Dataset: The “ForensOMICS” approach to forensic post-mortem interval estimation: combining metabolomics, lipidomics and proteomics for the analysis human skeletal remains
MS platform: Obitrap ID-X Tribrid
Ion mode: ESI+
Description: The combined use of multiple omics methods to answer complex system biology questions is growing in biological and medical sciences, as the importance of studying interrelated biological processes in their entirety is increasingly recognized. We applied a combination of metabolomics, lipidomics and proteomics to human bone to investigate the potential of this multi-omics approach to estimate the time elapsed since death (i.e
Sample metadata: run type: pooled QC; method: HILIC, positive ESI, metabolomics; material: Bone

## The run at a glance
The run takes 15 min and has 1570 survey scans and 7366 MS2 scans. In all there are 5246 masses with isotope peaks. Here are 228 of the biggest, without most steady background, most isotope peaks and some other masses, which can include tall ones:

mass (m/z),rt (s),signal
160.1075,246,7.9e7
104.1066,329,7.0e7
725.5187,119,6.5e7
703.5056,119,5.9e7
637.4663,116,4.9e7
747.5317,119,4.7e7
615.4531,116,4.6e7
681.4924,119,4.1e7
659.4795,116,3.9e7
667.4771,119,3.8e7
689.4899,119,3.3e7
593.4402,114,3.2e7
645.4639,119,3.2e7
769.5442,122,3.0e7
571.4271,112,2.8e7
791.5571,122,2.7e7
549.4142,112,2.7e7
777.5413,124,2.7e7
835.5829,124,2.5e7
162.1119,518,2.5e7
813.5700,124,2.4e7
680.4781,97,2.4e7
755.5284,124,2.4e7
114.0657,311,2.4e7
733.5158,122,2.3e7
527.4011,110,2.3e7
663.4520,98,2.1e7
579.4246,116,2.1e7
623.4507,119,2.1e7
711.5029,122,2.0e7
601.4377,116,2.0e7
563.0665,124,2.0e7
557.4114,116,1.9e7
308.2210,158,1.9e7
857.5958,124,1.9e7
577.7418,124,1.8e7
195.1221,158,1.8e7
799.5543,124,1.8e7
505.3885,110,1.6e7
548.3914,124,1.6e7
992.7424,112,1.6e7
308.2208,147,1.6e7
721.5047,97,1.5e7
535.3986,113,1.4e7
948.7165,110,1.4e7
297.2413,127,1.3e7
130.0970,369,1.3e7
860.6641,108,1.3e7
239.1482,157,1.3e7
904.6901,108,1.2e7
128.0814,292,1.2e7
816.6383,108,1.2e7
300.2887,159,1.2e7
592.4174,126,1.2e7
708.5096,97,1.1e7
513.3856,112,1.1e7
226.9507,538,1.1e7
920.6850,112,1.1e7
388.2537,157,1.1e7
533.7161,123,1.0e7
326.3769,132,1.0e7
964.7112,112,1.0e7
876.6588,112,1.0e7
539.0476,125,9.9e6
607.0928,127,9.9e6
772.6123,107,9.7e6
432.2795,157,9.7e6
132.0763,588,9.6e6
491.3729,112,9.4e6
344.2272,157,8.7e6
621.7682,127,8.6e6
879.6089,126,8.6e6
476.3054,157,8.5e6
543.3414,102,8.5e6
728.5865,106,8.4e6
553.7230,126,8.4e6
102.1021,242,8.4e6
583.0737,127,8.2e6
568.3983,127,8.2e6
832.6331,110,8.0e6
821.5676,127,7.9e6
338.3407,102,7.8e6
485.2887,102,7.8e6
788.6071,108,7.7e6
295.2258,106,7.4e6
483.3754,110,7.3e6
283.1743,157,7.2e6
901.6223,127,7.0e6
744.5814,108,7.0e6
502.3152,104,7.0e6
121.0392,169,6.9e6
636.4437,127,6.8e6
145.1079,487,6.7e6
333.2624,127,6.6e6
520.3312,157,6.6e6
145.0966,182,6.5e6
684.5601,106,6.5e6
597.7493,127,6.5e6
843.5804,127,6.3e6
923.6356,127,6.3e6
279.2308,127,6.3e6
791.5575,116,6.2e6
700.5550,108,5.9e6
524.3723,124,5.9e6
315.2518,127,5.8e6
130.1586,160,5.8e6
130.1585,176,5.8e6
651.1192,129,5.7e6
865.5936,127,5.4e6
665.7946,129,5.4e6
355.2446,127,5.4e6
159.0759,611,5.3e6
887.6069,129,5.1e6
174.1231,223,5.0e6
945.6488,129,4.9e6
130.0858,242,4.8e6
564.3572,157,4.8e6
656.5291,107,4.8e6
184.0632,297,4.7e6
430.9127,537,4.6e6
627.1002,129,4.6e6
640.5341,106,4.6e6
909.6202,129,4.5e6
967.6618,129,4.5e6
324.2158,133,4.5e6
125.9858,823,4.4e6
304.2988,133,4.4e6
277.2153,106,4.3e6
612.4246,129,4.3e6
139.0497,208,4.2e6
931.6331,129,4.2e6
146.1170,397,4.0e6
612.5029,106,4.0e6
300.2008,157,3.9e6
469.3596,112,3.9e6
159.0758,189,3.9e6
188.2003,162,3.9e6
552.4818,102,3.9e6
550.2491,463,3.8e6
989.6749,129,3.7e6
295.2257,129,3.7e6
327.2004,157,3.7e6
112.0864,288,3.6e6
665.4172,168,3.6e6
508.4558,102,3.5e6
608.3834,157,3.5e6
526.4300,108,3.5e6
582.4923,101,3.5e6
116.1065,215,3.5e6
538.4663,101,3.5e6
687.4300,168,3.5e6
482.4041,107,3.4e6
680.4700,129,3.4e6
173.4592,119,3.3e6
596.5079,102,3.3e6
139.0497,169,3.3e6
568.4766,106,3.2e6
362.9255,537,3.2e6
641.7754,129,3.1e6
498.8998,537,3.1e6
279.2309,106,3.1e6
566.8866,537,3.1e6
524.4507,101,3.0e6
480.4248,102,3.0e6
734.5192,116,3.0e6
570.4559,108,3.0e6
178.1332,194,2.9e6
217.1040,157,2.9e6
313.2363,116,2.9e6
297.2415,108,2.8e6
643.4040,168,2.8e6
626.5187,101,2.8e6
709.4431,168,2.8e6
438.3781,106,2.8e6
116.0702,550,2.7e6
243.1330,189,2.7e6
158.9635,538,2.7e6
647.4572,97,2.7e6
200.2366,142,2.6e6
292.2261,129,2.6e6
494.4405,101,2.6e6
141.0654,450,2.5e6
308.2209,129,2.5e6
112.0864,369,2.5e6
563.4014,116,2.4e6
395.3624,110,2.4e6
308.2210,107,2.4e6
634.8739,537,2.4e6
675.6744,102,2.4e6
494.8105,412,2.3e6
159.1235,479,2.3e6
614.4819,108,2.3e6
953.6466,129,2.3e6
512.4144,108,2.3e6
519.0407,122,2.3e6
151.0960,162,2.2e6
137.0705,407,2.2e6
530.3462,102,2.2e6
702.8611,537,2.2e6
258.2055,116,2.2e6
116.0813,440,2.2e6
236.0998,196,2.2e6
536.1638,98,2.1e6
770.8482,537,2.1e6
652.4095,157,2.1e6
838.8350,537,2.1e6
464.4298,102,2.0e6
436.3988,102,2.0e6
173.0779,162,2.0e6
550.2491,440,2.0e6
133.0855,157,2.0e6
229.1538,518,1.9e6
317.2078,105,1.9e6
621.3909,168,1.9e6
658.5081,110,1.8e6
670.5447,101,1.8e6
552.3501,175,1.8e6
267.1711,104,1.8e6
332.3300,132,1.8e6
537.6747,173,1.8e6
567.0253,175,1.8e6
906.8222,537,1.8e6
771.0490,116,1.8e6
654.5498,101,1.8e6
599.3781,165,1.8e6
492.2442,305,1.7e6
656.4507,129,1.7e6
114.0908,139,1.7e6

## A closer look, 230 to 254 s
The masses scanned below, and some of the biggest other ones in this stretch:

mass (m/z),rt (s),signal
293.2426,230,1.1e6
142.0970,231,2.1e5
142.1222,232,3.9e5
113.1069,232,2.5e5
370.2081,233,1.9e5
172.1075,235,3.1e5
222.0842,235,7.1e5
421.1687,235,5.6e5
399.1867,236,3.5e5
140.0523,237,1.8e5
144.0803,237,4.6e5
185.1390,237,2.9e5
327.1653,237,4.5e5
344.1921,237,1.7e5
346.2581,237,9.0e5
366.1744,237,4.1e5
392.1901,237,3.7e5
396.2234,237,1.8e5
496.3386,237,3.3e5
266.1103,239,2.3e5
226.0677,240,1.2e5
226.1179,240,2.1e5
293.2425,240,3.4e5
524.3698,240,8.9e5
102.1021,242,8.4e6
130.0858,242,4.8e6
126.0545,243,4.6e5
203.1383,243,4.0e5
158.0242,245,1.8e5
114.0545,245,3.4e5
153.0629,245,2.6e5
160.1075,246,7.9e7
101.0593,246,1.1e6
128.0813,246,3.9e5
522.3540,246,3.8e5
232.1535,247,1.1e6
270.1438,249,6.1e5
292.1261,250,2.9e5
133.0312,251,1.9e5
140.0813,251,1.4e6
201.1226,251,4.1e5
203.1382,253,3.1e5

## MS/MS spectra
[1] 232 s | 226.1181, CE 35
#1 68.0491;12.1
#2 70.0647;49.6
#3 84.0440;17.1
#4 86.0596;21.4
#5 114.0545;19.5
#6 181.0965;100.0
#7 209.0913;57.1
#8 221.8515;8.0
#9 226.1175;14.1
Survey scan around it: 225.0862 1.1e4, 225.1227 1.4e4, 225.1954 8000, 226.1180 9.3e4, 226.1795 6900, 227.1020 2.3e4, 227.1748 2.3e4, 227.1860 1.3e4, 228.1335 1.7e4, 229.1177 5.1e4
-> Ion formula C10H16N3O3+; adduct and structure open.
Peak formulas, by exact mass:
- 68.0491 C4H6N+
- 70.0647 C4H8N+
- 84.0440 C4H6NO+
- 86.0596 C4H8NO+
- 114.0545 C5H8NO2+
- 181.0965 C9H13N2O2+ loss of CH3NO
- 209.0913 C10H13N2O3+ loss of NH3
- 226.1175 C10H16N3O3+ (precursor)

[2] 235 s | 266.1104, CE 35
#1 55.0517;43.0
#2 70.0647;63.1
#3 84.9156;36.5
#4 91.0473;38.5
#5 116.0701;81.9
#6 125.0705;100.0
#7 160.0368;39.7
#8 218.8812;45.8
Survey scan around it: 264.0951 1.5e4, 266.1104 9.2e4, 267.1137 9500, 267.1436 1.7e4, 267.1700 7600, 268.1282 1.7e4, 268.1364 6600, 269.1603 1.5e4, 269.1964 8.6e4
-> Ion formula C10H17N3NaO4+; adduct and structure open. Class: Carboxylic acids and derivatives. Another ion of the same compound would help confirm this.
Peak formulas, by exact mass:
- 70.0647 C4H8N+
- 116.0701 C5H10NO2+
- 125.0705 C6H9N2O+
- 160.0368 C7H7NNaO2+

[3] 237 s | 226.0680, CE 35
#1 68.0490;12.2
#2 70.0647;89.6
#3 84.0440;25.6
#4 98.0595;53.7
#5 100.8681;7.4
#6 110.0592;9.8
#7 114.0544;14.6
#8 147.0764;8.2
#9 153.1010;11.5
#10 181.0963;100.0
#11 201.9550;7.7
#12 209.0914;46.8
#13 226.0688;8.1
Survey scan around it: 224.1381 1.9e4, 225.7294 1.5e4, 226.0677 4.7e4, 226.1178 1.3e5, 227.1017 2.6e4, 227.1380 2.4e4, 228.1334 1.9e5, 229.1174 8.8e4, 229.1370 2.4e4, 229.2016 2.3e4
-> No confident formula. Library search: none. The spectrum may be mixed.

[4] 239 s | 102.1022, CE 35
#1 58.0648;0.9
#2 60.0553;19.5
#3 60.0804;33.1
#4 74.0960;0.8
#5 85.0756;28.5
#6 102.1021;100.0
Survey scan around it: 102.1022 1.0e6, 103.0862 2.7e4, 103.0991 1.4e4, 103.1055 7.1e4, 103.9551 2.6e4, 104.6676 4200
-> Tentatively 2-propylguanidine, CCCN=C(N)N (C4H11N3, [M+H]+). Class: Organonitrogen compounds.
Ranked candidates for C4H11N3 [M+H]+:
- 2-propylguanidine, CCCN=C(N)N: 53%
- not listed: 47%
Peak formulas, by exact mass:
- 60.0804 C3H10N+ loss of CH2N2
- 85.0756 C4H9N2+ loss of NH3
- 102.1021 C4H12N3+ (precursor)

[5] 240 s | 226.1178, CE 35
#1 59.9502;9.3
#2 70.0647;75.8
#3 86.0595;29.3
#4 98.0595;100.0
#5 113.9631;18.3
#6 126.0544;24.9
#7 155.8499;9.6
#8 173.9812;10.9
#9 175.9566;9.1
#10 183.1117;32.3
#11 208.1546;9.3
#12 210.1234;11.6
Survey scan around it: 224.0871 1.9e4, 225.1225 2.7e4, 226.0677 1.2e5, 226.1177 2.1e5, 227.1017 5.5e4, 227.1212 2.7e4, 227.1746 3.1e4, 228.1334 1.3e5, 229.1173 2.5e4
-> Ion formula C10H16N3O3+; adduct and structure open. Class: Carboxylic acids and derivatives. This scan alone may not settle the call.
Peak formulas, by exact mass:
- 70.0647 C4H8N+
- 86.0595 C4H8NO+
- 98.0595 C5H8NO+
- 126.0544 C6H8NO2+
- 183.1117 C9H15N2O2+ loss of HNCO

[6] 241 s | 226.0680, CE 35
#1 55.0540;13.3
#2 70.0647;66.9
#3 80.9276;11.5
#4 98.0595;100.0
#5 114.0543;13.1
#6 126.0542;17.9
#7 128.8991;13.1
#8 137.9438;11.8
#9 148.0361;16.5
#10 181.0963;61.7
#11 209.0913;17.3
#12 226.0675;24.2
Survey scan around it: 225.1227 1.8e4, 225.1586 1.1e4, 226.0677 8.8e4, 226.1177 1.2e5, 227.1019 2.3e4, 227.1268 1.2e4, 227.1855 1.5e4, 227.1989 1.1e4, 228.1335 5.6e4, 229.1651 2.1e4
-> No confident formula. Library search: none. The spectrum may be mixed.

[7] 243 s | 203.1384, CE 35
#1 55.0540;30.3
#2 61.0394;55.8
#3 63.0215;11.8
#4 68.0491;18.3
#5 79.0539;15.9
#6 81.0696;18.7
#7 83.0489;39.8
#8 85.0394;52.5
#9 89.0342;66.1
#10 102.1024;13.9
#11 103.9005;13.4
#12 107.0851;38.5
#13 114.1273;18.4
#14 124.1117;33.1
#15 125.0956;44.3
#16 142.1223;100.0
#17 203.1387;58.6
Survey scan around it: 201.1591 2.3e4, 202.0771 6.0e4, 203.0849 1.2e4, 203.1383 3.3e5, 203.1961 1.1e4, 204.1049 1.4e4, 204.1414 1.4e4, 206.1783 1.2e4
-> C9H19N2O3+; most likely C9H18N2O3 as [M+H]+. No structure assigned.
Peak formulas, by exact mass:
- 55.0540 C4H7+
- 68.0491 C4H6N+
- 79.0539 C6H7+
- 81.0696 C6H9+
- 83.0489 C5H7O+
- 85.0394 C3H5N2O+
- 89.0342 C2H5N2O2+
- 107.0851 C8H11+
- 114.1273 C7H16N+ loss of C2H3NO3
- 124.1117 C8H14N+ loss of CH5NO3
- 125.0956 C8H13O+ loss of CH6N2O2
- 142.1223 C8H16NO+ loss of CH3NO2
- 203.1387 C9H19N2O3+ (precursor)

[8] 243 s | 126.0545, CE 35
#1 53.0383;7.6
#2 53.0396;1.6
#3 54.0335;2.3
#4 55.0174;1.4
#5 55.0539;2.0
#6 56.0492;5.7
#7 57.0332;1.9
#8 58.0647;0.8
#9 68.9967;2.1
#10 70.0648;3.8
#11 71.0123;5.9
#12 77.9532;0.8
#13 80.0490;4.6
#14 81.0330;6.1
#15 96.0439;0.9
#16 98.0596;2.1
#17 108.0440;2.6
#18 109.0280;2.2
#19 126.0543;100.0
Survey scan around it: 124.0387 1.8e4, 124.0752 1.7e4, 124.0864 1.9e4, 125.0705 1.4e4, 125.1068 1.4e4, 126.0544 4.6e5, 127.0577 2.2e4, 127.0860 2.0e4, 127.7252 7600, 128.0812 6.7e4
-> Ion formula C6H8NO2+; adduct and structure open.
Peak formulas, by exact mass:
- 53.0383 C4H5+ loss of C2H3NO2
- 54.0335 C3H4N+ loss of C3H4O2
- 55.0174 C3H3O+ loss of C3H5NO
- 55.0539 C4H7+ loss of C2HNO2
- 56.0492 C3H6N+ loss of C3H2O2
- 57.0332 C3H5O+ loss of C3H3NO
- 68.9967 C3HO2+ loss of C3H7N
- 70.0648 C4H8N+ loss of C2O2
- 71.0123 C3H3O2+ loss of C3H5N
- 80.0490 C5H6N+ loss of CH2O2
- 81.0330 C5H5O+ loss of CH3NO
- 96.0439 C5H6NO+ loss of CH2O
- 98.0596 C5H8NO+ loss of CO
- 108.0440 C6H6NO+ loss of H2O
- 109.0280 C6H5O2+ loss of NH3
- 126.0543 C6H8NO2+ (precursor)

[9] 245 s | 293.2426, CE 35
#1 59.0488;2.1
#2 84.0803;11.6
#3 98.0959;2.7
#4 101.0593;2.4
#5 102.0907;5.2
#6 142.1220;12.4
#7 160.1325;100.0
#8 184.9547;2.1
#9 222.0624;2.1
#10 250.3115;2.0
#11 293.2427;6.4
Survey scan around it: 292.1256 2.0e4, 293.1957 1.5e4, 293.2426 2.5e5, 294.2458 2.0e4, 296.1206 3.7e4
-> Edetol, C14H32N2O4, [M+H]+, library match (level 2). SMILES N(CCN(CC(C)O)CC(C)O)(CC(C)O)CC(C)O. Class: Organic nitrogen compounds > Organonitrogen compounds.
Peak formulas, by exact mass:
- 59.0488 C3H7O+
- 84.0803 C5H10N+
- 102.0907 C5H12NO+
- 142.1220 C8H16NO+
- 160.1325 C8H18NO2+
- 293.2427 C14H33N2O4+ (precursor)

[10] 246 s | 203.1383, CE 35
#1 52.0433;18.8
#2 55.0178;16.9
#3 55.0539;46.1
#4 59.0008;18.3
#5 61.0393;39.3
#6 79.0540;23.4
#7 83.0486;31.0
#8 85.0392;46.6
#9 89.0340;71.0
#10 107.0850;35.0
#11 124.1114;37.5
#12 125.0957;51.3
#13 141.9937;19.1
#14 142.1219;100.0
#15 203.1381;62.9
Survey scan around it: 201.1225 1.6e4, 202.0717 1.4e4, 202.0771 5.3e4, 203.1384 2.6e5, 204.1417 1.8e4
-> Ion formula C9H19N2O3+; adduct and structure open.
Peak formulas, by exact mass:
- 55.0178 C3H3O+
- 55.0539 C4H7+
- 79.0540 C6H7+
- 83.0486 C5H7O+
- 85.0392 C3H5N2O+
- 89.0340 C2H5N2O2+
- 107.0850 C8H11+
- 124.1114 C8H14N+ loss of CH5NO3
- 125.0957 C8H13O+ loss of CH6N2O2
- 142.1219 C8H16NO+ loss of CH3NO2
- 203.1381 C9H19N2O3+ (precursor)

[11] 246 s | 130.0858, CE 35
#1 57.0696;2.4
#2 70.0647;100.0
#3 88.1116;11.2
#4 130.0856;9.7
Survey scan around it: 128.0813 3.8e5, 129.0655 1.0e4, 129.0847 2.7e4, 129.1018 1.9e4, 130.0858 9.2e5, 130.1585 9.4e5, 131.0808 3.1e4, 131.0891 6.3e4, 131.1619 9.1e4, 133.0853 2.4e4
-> C6H12NO2+; most likely C6H11NO2 as [M+H]+. No structure assigned.
Ranked candidates for C6H11NO2 [M+H]+:
- Methyl D-prolinate, COC(=O)C1CCCN1: 34%
- O=C(O)CC1CCCN1: 12%
- not listed: 54%
Peak formulas, by exact mass:
- 70.0647 C4H8N+ loss of C2H4O2
- 130.0856 C6H12NO2+ (precursor)

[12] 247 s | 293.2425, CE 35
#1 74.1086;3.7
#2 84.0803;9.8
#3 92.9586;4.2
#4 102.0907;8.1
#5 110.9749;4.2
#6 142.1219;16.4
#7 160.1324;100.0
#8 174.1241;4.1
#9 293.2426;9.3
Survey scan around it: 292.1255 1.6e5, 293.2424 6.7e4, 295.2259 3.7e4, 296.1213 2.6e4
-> C14H32N2O4, seen as [M+H]+; assigned to Edetol, CC(O)CN(CCN(CC(C)O)CC(C)O)CC(C)O. Class: Organonitrogen compounds.
Ranked candidates for C14H32N2O4 [M+H]+:
- Edetol, CC(O)CN(CCN(CC(C)O)CC(C)O)CC(C)O: 92%
- not listed: 8%
Peak formulas, by exact mass:
- 84.0803 C5H10N+
- 102.0907 C5H12NO+
- 142.1219 C8H16NO+
- 160.1324 C8H18NO2+
- 293.2426 C14H33N2O4+ (precursor)

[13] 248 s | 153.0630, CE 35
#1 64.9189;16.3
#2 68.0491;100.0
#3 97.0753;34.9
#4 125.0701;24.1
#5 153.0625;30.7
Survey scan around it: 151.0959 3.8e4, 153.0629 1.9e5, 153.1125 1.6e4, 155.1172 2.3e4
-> Ion formula C5H10N2NaO2+; adduct and structure open. Another ion of the same compound would help confirm this.
Peak formulas, by exact mass:
- 68.0491 C4H6N+ loss of CH4NNaO2
- 153.0625 C5H10N2NaO2+ (precursor)

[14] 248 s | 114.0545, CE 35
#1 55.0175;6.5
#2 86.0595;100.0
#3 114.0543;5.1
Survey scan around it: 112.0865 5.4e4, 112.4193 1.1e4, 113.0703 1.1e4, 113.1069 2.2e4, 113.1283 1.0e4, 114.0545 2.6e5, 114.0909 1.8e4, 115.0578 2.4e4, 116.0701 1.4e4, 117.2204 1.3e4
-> Ion formula C5H8NO2+; adduct and structure open.
Ranked candidates:
- 5-aminolevulinic acid, NCC(=O)CCC(=O)O as [M+H-H2O]+: 22%
- N=C1CCCC(=O)O1 as [M+H]+ (in silico): 8%
- Glutarimide, O=C1CCCC(=O)N1 as [M+H]+: 7%
- not listed: 63%
Peak formulas, by exact mass:
- 55.0175 C3H3O+ loss of C2H5NO
- 86.0595 C4H8NO+ loss of CO
- 114.0543 C5H8NO2+ (precursor)

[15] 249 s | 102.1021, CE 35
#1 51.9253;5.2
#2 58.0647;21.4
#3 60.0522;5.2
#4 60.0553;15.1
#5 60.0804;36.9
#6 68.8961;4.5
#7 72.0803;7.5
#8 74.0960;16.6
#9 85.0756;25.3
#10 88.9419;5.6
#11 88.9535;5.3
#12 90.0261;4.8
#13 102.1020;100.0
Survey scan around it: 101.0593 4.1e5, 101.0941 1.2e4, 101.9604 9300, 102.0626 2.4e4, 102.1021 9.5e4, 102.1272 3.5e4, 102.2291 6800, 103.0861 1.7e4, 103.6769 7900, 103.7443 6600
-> C4H12N3+; most likely C4H11N3 as [M+H]+. No structure assigned. Class: Organonitrogen compounds.
Ranked candidates for C4H11N3 [M+H]+:
- 2-propylguanidine, CCCN=C(N)N: 29%
- not listed: 71%
Peak formulas, by exact mass:
- 58.0647 C3H8N+ loss of CH4N2
- 60.0804 C3H10N+ loss of CH2N2
- 85.0756 C4H9N2+ loss of NH3
- 102.1020 C4H12N3+ (precursor)

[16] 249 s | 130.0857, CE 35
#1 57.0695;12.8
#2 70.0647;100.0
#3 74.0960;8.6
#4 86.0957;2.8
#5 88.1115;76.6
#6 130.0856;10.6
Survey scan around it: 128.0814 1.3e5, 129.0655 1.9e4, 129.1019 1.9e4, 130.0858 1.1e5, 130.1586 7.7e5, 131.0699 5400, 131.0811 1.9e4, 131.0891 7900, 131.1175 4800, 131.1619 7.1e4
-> C6H12NO2+; most likely C6H11NO2 as [M+H]+. No structure assigned.
Peak formulas, by exact mass:
- 57.0695 C4H9+ loss of C2H3NO2
- 70.0647 C4H8N+ loss of C2H4O2
- 74.0960 C4H12N+ loss of C2O2
- 130.0856 C6H12NO2+ (precursor)

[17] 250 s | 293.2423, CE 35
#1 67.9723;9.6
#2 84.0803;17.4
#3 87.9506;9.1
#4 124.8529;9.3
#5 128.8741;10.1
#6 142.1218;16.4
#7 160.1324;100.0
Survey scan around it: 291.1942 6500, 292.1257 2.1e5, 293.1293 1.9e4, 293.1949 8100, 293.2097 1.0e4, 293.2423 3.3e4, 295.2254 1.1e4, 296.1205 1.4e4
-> C14H32N2O4, seen as [M+H]+; assigned to Edetol, CC(O)CN(CCN(CC(C)O)CC(C)O)CC(C)O. Class: Organonitrogen compounds.
Ranked candidates for C14H32N2O4 [M+H]+:
- Edetol, CC(O)CN(CCN(CC(C)O)CC(C)O)CC(C)O: 92%
- not listed: 8%
Peak formulas, by exact mass:
- 84.0803 C5H10N+
- 142.1218 C8H16NO+
- 160.1324 C8H18NO2+

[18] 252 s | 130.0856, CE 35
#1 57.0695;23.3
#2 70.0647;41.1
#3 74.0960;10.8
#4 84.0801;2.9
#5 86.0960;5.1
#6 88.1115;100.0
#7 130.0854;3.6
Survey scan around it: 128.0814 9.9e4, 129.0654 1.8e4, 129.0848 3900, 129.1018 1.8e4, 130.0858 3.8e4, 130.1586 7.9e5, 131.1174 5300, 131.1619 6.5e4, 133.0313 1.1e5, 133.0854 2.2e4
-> C6H12NO2+; most likely C6H11NO2 as [M+H]+. No structure assigned. The spectrum may be mixed.

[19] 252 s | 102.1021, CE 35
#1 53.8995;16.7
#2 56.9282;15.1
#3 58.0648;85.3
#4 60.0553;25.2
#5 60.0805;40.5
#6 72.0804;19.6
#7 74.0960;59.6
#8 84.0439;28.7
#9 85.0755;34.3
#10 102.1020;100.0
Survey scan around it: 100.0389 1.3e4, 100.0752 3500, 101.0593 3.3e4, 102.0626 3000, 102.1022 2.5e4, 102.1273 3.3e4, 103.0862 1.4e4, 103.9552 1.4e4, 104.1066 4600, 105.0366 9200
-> C4H12N3+; most likely C4H11N3 as [M+H]+. No structure assigned. Class: Organonitrogen compounds.
Ranked candidates for C4H11N3 [M+H]+:
- 2-propylguanidine, CCCN=C(N)N: 8%
- N-amino-N'-propylmethanimidamide, CCCN=CNN: 4%
- not listed: 88%
Peak formulas, by exact mass:
- 58.0648 C3H8N+ loss of CH4N2
- 60.0805 C3H10N+ loss of CH2N2
- 85.0755 C4H9N2+ loss of NH3
- 102.1020 C4H12N3+ (precursor)

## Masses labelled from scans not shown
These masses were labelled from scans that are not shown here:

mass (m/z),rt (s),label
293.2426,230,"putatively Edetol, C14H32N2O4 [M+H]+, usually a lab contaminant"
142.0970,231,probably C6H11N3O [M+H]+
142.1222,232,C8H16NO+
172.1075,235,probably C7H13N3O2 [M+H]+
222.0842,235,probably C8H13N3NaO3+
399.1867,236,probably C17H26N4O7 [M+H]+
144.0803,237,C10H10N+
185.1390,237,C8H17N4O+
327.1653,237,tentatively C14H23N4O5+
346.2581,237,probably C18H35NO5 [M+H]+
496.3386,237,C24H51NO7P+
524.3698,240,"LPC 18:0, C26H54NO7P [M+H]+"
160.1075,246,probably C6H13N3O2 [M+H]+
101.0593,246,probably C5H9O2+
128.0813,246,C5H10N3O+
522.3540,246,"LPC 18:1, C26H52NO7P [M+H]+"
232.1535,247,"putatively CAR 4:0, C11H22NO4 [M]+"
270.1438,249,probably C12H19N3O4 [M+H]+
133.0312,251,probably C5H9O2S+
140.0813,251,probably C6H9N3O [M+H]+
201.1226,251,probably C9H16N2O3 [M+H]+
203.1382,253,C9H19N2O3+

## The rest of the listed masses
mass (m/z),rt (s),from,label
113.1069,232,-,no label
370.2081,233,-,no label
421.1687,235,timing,probably [M+Na]+ of the molecule that gives 399.1867 (C17H26N4O7)
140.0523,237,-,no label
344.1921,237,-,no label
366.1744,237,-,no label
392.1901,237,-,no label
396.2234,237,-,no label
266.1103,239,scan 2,probably C10H17N3NaO4+
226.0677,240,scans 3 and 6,no label
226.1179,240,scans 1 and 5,C10H16N3O3+
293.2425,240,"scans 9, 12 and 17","putatively Edetol, C14H32N2O4 [M+H]+, usually a lab contaminant"
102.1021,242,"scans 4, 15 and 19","tentatively 2-propylguanidine, C4H11N3 [M+H]+"
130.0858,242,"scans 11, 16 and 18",probably C6H11NO2 [M+H]+
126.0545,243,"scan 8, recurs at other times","C6H8NO2+ (perhaps background, or a peak's tail)"
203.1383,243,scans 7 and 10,probably C9H18N2O3 [M+H]+
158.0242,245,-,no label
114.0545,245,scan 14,C5H8NO2+
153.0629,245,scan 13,probably C5H10N2NaO2+
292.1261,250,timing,probably [M+Na]+ of the molecule that gives 270.1438 (C12H19N3O4)

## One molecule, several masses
- At 236 s, 2 masses probably come from one molecule, C17H26N4O7: 399.1867 [M+H]+ and 421.1687 [M+Na]+.
- At 249 s, 2 masses probably come from one molecule, C12H19N3O4: 270.1438 [M+H]+ and 292.1261 [M+Na]+.